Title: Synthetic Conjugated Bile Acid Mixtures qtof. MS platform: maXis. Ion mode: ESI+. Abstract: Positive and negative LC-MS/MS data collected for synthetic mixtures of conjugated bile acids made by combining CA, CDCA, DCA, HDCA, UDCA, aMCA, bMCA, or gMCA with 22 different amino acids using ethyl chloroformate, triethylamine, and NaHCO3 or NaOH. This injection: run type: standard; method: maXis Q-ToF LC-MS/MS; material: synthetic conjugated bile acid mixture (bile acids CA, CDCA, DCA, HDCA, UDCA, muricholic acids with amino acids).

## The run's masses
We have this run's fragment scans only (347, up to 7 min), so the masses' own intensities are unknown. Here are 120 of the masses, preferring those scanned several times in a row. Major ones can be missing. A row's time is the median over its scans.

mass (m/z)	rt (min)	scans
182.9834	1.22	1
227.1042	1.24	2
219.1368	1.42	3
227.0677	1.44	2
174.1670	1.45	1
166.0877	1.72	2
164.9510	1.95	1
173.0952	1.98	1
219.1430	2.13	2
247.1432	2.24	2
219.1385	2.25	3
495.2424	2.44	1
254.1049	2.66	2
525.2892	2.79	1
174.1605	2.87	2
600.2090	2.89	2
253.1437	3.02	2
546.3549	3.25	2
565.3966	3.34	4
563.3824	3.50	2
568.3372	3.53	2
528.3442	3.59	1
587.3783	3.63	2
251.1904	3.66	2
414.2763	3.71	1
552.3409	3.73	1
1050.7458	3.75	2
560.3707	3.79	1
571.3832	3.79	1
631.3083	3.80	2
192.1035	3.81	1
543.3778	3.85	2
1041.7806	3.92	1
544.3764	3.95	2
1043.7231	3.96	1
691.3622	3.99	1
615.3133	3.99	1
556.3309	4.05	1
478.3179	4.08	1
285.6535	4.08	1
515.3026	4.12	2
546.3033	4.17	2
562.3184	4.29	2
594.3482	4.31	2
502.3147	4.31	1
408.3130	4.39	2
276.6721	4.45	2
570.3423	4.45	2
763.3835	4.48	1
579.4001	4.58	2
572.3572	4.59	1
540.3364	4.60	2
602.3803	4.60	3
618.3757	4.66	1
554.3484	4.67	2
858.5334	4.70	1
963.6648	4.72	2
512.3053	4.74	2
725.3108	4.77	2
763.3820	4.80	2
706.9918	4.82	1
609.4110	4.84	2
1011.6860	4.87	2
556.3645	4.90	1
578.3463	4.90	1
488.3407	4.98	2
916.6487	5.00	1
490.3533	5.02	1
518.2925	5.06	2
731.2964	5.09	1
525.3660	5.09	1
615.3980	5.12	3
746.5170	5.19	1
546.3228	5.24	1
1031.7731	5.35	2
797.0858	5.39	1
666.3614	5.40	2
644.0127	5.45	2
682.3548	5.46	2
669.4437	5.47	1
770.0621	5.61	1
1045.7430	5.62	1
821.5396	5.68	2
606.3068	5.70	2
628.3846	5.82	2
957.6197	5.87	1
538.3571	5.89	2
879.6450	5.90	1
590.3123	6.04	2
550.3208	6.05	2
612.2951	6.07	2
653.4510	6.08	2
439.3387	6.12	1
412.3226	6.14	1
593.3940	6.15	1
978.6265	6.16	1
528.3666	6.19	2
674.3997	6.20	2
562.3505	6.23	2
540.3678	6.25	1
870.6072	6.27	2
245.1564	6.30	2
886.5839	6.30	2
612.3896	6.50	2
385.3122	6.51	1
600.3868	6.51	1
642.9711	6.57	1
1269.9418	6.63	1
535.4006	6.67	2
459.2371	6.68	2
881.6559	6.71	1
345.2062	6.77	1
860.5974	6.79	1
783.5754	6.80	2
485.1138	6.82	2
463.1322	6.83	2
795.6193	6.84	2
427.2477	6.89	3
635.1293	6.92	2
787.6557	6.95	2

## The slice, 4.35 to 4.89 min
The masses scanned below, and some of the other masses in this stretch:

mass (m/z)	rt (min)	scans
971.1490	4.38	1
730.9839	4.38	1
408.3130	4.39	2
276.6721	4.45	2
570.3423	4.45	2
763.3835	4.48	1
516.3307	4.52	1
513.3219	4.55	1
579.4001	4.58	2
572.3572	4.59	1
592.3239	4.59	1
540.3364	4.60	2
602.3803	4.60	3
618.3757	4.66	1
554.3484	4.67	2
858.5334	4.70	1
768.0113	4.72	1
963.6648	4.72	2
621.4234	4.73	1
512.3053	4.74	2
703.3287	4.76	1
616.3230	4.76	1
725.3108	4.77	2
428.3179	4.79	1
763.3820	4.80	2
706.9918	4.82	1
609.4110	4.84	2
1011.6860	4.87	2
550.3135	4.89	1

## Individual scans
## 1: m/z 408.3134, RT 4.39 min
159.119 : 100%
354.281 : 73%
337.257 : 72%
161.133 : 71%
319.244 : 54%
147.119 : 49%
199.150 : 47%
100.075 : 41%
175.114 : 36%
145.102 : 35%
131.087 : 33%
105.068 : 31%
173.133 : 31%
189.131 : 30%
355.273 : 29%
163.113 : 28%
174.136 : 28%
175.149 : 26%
C24H42NO4+; most likely C24H41NO4 as [M+H]+. No structure assigned. Estimated probability 0.84. Likely class: Steroids and steroid derivatives.
Candidates for C24H41NO4 [M+H]+, with the chance of each: CC(CCC(N)=O)C1CCC2C3C(O)CC4CC(O)CCC4(C)C3CC(O)C12C 13% | CC(CCC(N)=O)C1CCC2C3C(O)C(O)C4CC(O)CCC4(C)C3CCC12C (in silico) 11% | something else 76%
Annotated peaks: 354.281 = C24H36NO+ | 337.257 = C24H33O+ | 319.244 = C24H31+ | 199.150 = C15H19+ | 175.149 = C13H19+ | 175.114 = C12H15O+ | 173.133 = C13H17+ | 163.113 = C11H15O+ | 161.133 = C12H17+ | 159.119 = C12H15+ | 145.102 = C11H13+ | 131.087 = C10H11+ | 100.075 = C5H10NO+

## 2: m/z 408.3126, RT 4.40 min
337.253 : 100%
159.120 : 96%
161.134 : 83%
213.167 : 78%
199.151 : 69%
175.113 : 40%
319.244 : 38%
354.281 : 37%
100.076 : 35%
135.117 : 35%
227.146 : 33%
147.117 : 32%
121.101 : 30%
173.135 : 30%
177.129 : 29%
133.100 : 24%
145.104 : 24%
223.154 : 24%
C24H42NO4+; most likely C24H41NO4 as [M+H]+. No structure assigned. Estimated probability 0.80.
Candidates for C24H41NO4 [M+H]+, with the chance of each: CC(CCC(N)=O)C1CCC2C3C(O)C(O)C4CC(O)CCC4(C)C3CCC12C (in silico) 13% | CC(CCC(N)=O)C1CCC2C3C(O)CC4CC(O)CCC4(C)C3CC(O)C12C 4% | something else 83%
Annotated peaks: 354.281 = C24H36NO+ | 337.253 = C24H33O+ | 319.244 = C24H31+ | 177.129 = C12H17O+ | 175.113 = C12H15O+ | 173.135 = C13H17+ | 161.134 = C12H17+ | 147.117 = C11H15+ | 145.104 = C11H13+ | 135.117 = C10H15+ | 121.101 = C9H13+ | 100.076 = C5H10NO+

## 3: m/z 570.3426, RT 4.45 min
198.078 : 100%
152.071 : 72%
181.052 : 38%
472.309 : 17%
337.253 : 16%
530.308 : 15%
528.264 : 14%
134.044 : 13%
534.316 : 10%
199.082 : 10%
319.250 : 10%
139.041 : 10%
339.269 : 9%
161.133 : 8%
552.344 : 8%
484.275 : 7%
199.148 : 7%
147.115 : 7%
The ion is C33H48NO7+. Estimated probability 0.95.
Annotated peaks: 484.275 = C28H38NO6+ | 472.309 = C28H42NO5+ | 337.253 = C24H33O+ | 319.250 = C17H35O5+ | 199.148 = C15H19+ | 198.078 = C9H12NO4+ | 181.052 = C9H9O4+ | 161.133 = C12H17+ | 152.071 = C8H10NO2+ | 139.041 = C7H7O3+

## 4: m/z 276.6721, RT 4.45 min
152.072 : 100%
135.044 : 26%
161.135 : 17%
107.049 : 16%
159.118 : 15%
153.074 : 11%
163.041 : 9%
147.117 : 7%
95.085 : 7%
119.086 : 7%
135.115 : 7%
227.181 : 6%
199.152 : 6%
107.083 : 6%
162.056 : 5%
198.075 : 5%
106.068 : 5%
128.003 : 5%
Not annotated.

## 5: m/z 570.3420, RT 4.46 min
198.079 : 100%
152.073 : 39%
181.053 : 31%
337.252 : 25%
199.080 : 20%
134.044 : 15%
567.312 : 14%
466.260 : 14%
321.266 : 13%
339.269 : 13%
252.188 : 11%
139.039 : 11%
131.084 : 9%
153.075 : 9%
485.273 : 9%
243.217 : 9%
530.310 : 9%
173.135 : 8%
The ion is C33H48NO7+. Estimated probability 0.98.
Candidates for C33H47NO7 [M+H]+, with the chance of each: CC(CCC(=O)NC(Cc1ccc(O)c(O)c1)C(=O)O)C1CCC2C3C(O)CC4CC(=O)CCC4(C)C3CCC12C (in silico) 11% | something else 89%
Annotated peaks: 530.310 = C30H44NO7+ | 485.273 = C32H37O4+ | 466.260 = C28H36NO5+ | 337.252 = C24H33O+ | 321.266 = C17H37O5+ | 198.079 = C9H12NO4+ | 152.073 = C8H10NO2+ | 139.039 = C7H7O3+ | 134.044 = C4H8NO4+

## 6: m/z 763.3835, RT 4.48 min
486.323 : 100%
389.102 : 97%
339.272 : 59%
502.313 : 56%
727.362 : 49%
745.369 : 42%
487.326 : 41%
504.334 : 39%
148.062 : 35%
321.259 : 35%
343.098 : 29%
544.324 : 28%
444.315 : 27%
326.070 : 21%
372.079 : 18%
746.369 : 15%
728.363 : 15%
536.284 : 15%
Losses from the precursor: 2 H2O to 727.362.

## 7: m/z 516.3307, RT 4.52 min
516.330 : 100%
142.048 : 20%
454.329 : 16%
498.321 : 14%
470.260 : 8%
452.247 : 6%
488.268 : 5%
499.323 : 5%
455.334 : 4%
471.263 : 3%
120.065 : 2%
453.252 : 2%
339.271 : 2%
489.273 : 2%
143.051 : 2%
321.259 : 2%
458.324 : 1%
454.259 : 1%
Likely Thr-UDCA, CC(O)C(NC(=O)CCC(C)C1CCC2C3C(O)CC4CC(O)CCC4(C)C3CCC12C)C(=O)O or a close isomer (C28H47NO6, [M+Na]+).

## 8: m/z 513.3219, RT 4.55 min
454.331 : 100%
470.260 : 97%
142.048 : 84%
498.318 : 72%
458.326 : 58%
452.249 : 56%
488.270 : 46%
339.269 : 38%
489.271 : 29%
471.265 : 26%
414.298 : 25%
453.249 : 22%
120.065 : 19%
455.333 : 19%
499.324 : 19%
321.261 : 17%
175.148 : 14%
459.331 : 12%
Small ions: 120.065 C4H10NO3+.

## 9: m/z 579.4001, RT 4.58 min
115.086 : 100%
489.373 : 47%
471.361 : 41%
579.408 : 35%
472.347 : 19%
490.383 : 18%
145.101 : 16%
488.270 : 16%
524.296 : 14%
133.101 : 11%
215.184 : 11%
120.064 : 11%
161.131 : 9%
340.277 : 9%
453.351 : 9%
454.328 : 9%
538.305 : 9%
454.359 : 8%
Ranked ion formulas (unconfirmed): C32H55N2O7+, score 0.11. Small ions: 115.086 C5H11N2O+.

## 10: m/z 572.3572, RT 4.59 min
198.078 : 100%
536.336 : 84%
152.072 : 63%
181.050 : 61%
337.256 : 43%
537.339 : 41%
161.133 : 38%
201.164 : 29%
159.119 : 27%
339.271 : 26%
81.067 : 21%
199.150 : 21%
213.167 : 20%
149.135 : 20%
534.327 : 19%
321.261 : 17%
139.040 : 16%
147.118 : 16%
Likely Ldopa-udca, CC(CCC(=O)NC(Cc1ccc(O)c(O)c1)C(=O)O)C1CCC2C3C(O)CC4CC(O)CCC4(C)C3CCC12C or a close isomer (C33H49NO7, [M+H]+). Estimated probability 0.90.
Annotated peaks: 536.336 = C33H46NO5+ | 337.256 = C24H33O+ | 321.261 = C24H33+ | 213.167 = C16H21+ | 201.164 = C15H21+ | 199.150 = C15H19+ | 198.078 = C9H12NO4+ | 181.050 = C9H9O4+ | 161.133 = C12H17+ | 159.119 = C12H15+ | 152.072 = C8H10NO2+ | 147.118 = C11H15+ | 139.040 = C7H7O3+

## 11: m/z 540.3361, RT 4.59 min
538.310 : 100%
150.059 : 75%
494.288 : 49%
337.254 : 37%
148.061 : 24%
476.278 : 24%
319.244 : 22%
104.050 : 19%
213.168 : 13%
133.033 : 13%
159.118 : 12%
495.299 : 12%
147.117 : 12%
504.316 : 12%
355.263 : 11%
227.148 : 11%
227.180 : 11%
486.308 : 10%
The ion is C29H50NO6S+.

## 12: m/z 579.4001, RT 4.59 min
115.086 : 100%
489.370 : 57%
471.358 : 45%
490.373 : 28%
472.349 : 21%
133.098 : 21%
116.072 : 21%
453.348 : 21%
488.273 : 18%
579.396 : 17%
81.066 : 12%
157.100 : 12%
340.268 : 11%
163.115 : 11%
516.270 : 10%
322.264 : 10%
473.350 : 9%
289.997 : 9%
Ranked ion formulas (unconfirmed): C32H55N2O7+, score 0.12. Small ions: 116.072 C5H10NO2+, 115.086 C5H11N2O+.

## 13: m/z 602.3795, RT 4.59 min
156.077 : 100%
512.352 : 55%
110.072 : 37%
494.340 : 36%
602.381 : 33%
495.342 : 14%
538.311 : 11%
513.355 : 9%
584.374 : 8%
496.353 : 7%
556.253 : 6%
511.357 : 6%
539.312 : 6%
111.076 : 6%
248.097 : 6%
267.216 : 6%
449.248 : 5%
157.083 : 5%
C33H52N3O7+; most likely C33H51N3O7 as [M+H]+. No structure assigned. Estimated probability 0.90. Likely class: Steroids and steroid derivatives.
Annotated peaks: 602.381 = C33H52N3O7+ precursor | 584.374 = C33H50N3O6+ | 539.312 = C31H43N2O6+ | 512.352 = C30H46N3O4+ | 511.357 = C31H47N2O4+ | 494.340 = C30H44N3O3+ | 156.077 = C6H10N3O2+ | 110.072 = C5H8N3+

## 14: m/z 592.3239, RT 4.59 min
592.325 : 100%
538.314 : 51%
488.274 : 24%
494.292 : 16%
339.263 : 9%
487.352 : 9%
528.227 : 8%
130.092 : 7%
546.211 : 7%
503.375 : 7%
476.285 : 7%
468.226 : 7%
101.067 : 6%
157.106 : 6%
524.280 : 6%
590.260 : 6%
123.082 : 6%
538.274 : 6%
Tentative composition C33H47NNaO7+. This ion alone may not settle the call. Estimated probability 0.86.
Annotated peaks: 592.325 = C33H47NNaO7+ precursor | 538.314 = C30H45NNaO6+ | 476.285 = C30H38NO4+ | 123.082 = C8H11O+

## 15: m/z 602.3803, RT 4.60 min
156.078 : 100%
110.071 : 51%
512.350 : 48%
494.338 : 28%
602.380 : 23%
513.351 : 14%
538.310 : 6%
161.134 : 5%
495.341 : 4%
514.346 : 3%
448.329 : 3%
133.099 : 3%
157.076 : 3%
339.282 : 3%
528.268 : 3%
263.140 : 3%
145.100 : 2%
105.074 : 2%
C33H52N3O7+; most likely C33H51N3O7 as [M+H]+. No structure assigned. Estimated probability 0.92.
Annotated peaks: 512.350 = C30H46N3O4+ | 161.134 = C12H17+ | 156.078 = C6H10N3O2+ | 110.071 = C5H8N3+

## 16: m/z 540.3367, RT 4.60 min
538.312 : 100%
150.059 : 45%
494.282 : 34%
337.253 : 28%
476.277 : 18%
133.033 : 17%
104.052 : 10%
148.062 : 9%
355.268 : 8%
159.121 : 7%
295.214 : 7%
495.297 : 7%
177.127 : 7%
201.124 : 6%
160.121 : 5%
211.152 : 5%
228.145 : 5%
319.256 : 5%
Tentative composition C29H50NO6S+. Much of the strong signal is not assigned to this ion.

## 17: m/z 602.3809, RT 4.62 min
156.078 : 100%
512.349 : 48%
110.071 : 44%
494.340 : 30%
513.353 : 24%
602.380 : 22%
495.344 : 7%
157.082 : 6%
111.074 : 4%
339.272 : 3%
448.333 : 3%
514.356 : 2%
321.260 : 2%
C33H52N3O7+; most likely C33H51N3O7 as [M+H]+. No structure assigned. Estimated probability 0.95. Likely class: Steroids and steroid derivatives.
Annotated peaks: 602.380 = C33H52N3O7+ precursor | 513.353 = C27H49N2O7+ | 512.349 = C30H46N3O4+ | 494.340 = C30H44N3O3+ | 156.078 = C6H10N3O2+ | 110.071 = C5H8N3+

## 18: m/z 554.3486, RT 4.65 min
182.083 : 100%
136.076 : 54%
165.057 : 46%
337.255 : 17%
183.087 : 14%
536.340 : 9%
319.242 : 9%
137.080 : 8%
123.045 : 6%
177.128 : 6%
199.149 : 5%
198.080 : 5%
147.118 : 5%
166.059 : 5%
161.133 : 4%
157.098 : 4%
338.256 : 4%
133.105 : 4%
The ion is C33H48NO6+. Estimated probability 1.00.
Annotated peaks: 536.340 = C33H46NO5+ | 337.255 = C24H33O+ | 319.242 = C24H31+ | 199.149 = C15H19+ | 182.083 = C9H12NO3+ | 177.128 = C12H17O+ | 161.133 = C12H17+ | 147.118 = C11H15+ | 136.076 = C8H10NO+ | 123.045 = C7H7O2+

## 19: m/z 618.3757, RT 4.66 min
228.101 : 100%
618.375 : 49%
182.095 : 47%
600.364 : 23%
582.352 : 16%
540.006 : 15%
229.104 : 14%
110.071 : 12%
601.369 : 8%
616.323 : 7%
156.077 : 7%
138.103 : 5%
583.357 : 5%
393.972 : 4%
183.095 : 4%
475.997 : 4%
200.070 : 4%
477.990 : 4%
Tentative composition C33H52N3O8+. Estimated probability 0.54.
Annotated peaks: 618.375 = C33H52N3O8+ precursor | 600.364 = C33H50N3O7+ | 582.352 = C33H48N3O6+ | 182.095 = C8H12N3O2+ | 156.077 = C6H10N3O2+ | 138.103 = C7H12N3+ | 110.071 = C5H8N3+

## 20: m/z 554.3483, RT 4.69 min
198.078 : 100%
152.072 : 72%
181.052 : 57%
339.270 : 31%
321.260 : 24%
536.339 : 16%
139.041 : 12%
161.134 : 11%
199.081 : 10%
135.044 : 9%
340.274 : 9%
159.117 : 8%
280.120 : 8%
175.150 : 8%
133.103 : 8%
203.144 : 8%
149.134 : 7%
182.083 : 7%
The ion is C33H48NO6+. Estimated probability 1.00. Likely class: Steroids and steroid derivatives.
Annotated peaks: 536.339 = C33H46NO5+ | 321.260 = C24H33+ | 280.120 = C14H18NO5+ | 203.144 = C14H19O+ | 198.078 = C9H12NO4+ | 182.083 = C9H12NO3+ | 181.052 = C9H9O4+ | 175.150 = C13H19+ | 161.134 = C12H17+ | 159.117 = C12H15+ | 152.072 = C8H10NO2+ | 149.134 = C11H17+ | 139.041 = C7H7O3+ | 135.044 = C8H7O2+ | 133.103 = C10H13+

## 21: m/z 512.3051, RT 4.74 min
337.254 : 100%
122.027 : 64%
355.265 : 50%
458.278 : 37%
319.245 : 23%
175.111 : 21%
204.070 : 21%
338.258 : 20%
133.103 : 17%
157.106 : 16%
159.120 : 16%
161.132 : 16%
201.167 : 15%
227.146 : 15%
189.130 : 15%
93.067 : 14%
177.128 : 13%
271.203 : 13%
C27H46NO6S+; most likely C27H45NO6S as [M+H]+. No structure assigned. Estimated probability 0.99.
Annotated peaks: 458.278 = C27H40NO3S+ | 355.265 = C24H35O2+ | 337.254 = C24H33O+ | 204.070 = C8H14NO3S+ | 201.167 = C12H25S+ | 177.128 = C12H17O+ | 175.111 = C12H15O+ | 161.132 = C12H17+ | 159.120 = C9H19S+ | 157.106 = C9H17S+ | 133.103 = C10H13+ | 122.027 = C3H8NO2S+

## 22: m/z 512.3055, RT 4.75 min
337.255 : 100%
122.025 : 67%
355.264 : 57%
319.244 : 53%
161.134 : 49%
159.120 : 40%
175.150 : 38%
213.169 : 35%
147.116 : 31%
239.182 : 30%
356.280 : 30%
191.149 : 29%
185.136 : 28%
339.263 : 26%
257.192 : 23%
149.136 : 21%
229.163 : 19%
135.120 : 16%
Tentative composition C27H46NO6S+. Estimated probability 0.81.
Annotated peaks: 356.280 = C20H38NO4+ | 355.264 = C24H35O2+ | 319.244 = C24H31+ | 257.192 = C18H25O+ | 229.163 = C13H25OS+ | 213.169 = C13H25S+ | 191.149 = C10H23OS+ | 185.136 = C11H21S+ | 175.150 = C13H19+ | 161.134 = C12H17+ | 159.120 = C9H19S+ | 122.025 = C6H4NO2+

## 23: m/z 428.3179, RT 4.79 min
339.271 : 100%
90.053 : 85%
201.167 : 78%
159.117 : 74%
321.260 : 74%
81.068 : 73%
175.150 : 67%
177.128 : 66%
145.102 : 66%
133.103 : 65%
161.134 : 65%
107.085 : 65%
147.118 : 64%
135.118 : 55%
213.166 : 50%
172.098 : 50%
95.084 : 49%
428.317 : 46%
The ion is C27H42NO3+. Estimated probability 1.00.
Annotated peaks: 428.317 = C27H42NO3+ precursor | 321.260 = C24H33+ | 213.166 = C16H21+ | 201.167 = C15H21+ | 177.128 = C12H17O+ | 175.150 = C13H19+ | 172.098 = C8H14NO3+ | 161.134 = C12H17+ | 159.117 = C12H15+ | 147.118 = C11H15+ | 145.102 = C11H13+ | 135.118 = C10H15+ | 133.103 = C10H13+ | 107.085 = C8H11+

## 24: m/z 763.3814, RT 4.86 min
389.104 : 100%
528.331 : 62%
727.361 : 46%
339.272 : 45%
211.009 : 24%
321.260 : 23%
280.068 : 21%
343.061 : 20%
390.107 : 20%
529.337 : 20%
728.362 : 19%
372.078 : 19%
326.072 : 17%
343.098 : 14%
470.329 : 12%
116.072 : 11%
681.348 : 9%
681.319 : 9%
Losses from the precursor: 2 H2O to 727.361. Small ions: 116.072 C5H10NO2+.

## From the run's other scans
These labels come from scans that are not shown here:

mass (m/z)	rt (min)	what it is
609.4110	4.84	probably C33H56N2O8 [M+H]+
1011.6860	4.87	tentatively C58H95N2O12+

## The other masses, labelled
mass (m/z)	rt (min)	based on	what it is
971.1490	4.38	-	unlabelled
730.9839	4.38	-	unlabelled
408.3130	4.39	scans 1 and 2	probably C24H41NO4 [M+H]+
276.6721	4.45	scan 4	unlabelled
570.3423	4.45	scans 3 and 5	C33H48NO7+
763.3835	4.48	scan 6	unlabelled
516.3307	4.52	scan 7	likely Thr-UDCA or an isomer, C28H47NO6 [M+Na]+
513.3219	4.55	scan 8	unlabelled
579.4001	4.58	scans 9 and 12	unlabelled
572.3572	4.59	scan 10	likely Ldopa-udca or an isomer, C33H49NO7 [M+H]+
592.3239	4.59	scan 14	tentatively C33H47NNaO7+
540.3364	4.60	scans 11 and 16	probably C29H50NO6S+
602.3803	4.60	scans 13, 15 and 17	probably C33H51N3O7 [M+H]+
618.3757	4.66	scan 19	tentatively C33H52N3O8+
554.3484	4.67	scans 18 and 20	C33H48NO6+
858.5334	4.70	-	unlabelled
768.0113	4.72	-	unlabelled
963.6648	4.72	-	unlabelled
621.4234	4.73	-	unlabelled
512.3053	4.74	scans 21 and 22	probably C27H45NO6S [M+H]+
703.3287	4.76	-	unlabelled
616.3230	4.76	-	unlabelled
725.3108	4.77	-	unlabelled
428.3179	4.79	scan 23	C27H42NO3+
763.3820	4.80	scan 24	unlabelled
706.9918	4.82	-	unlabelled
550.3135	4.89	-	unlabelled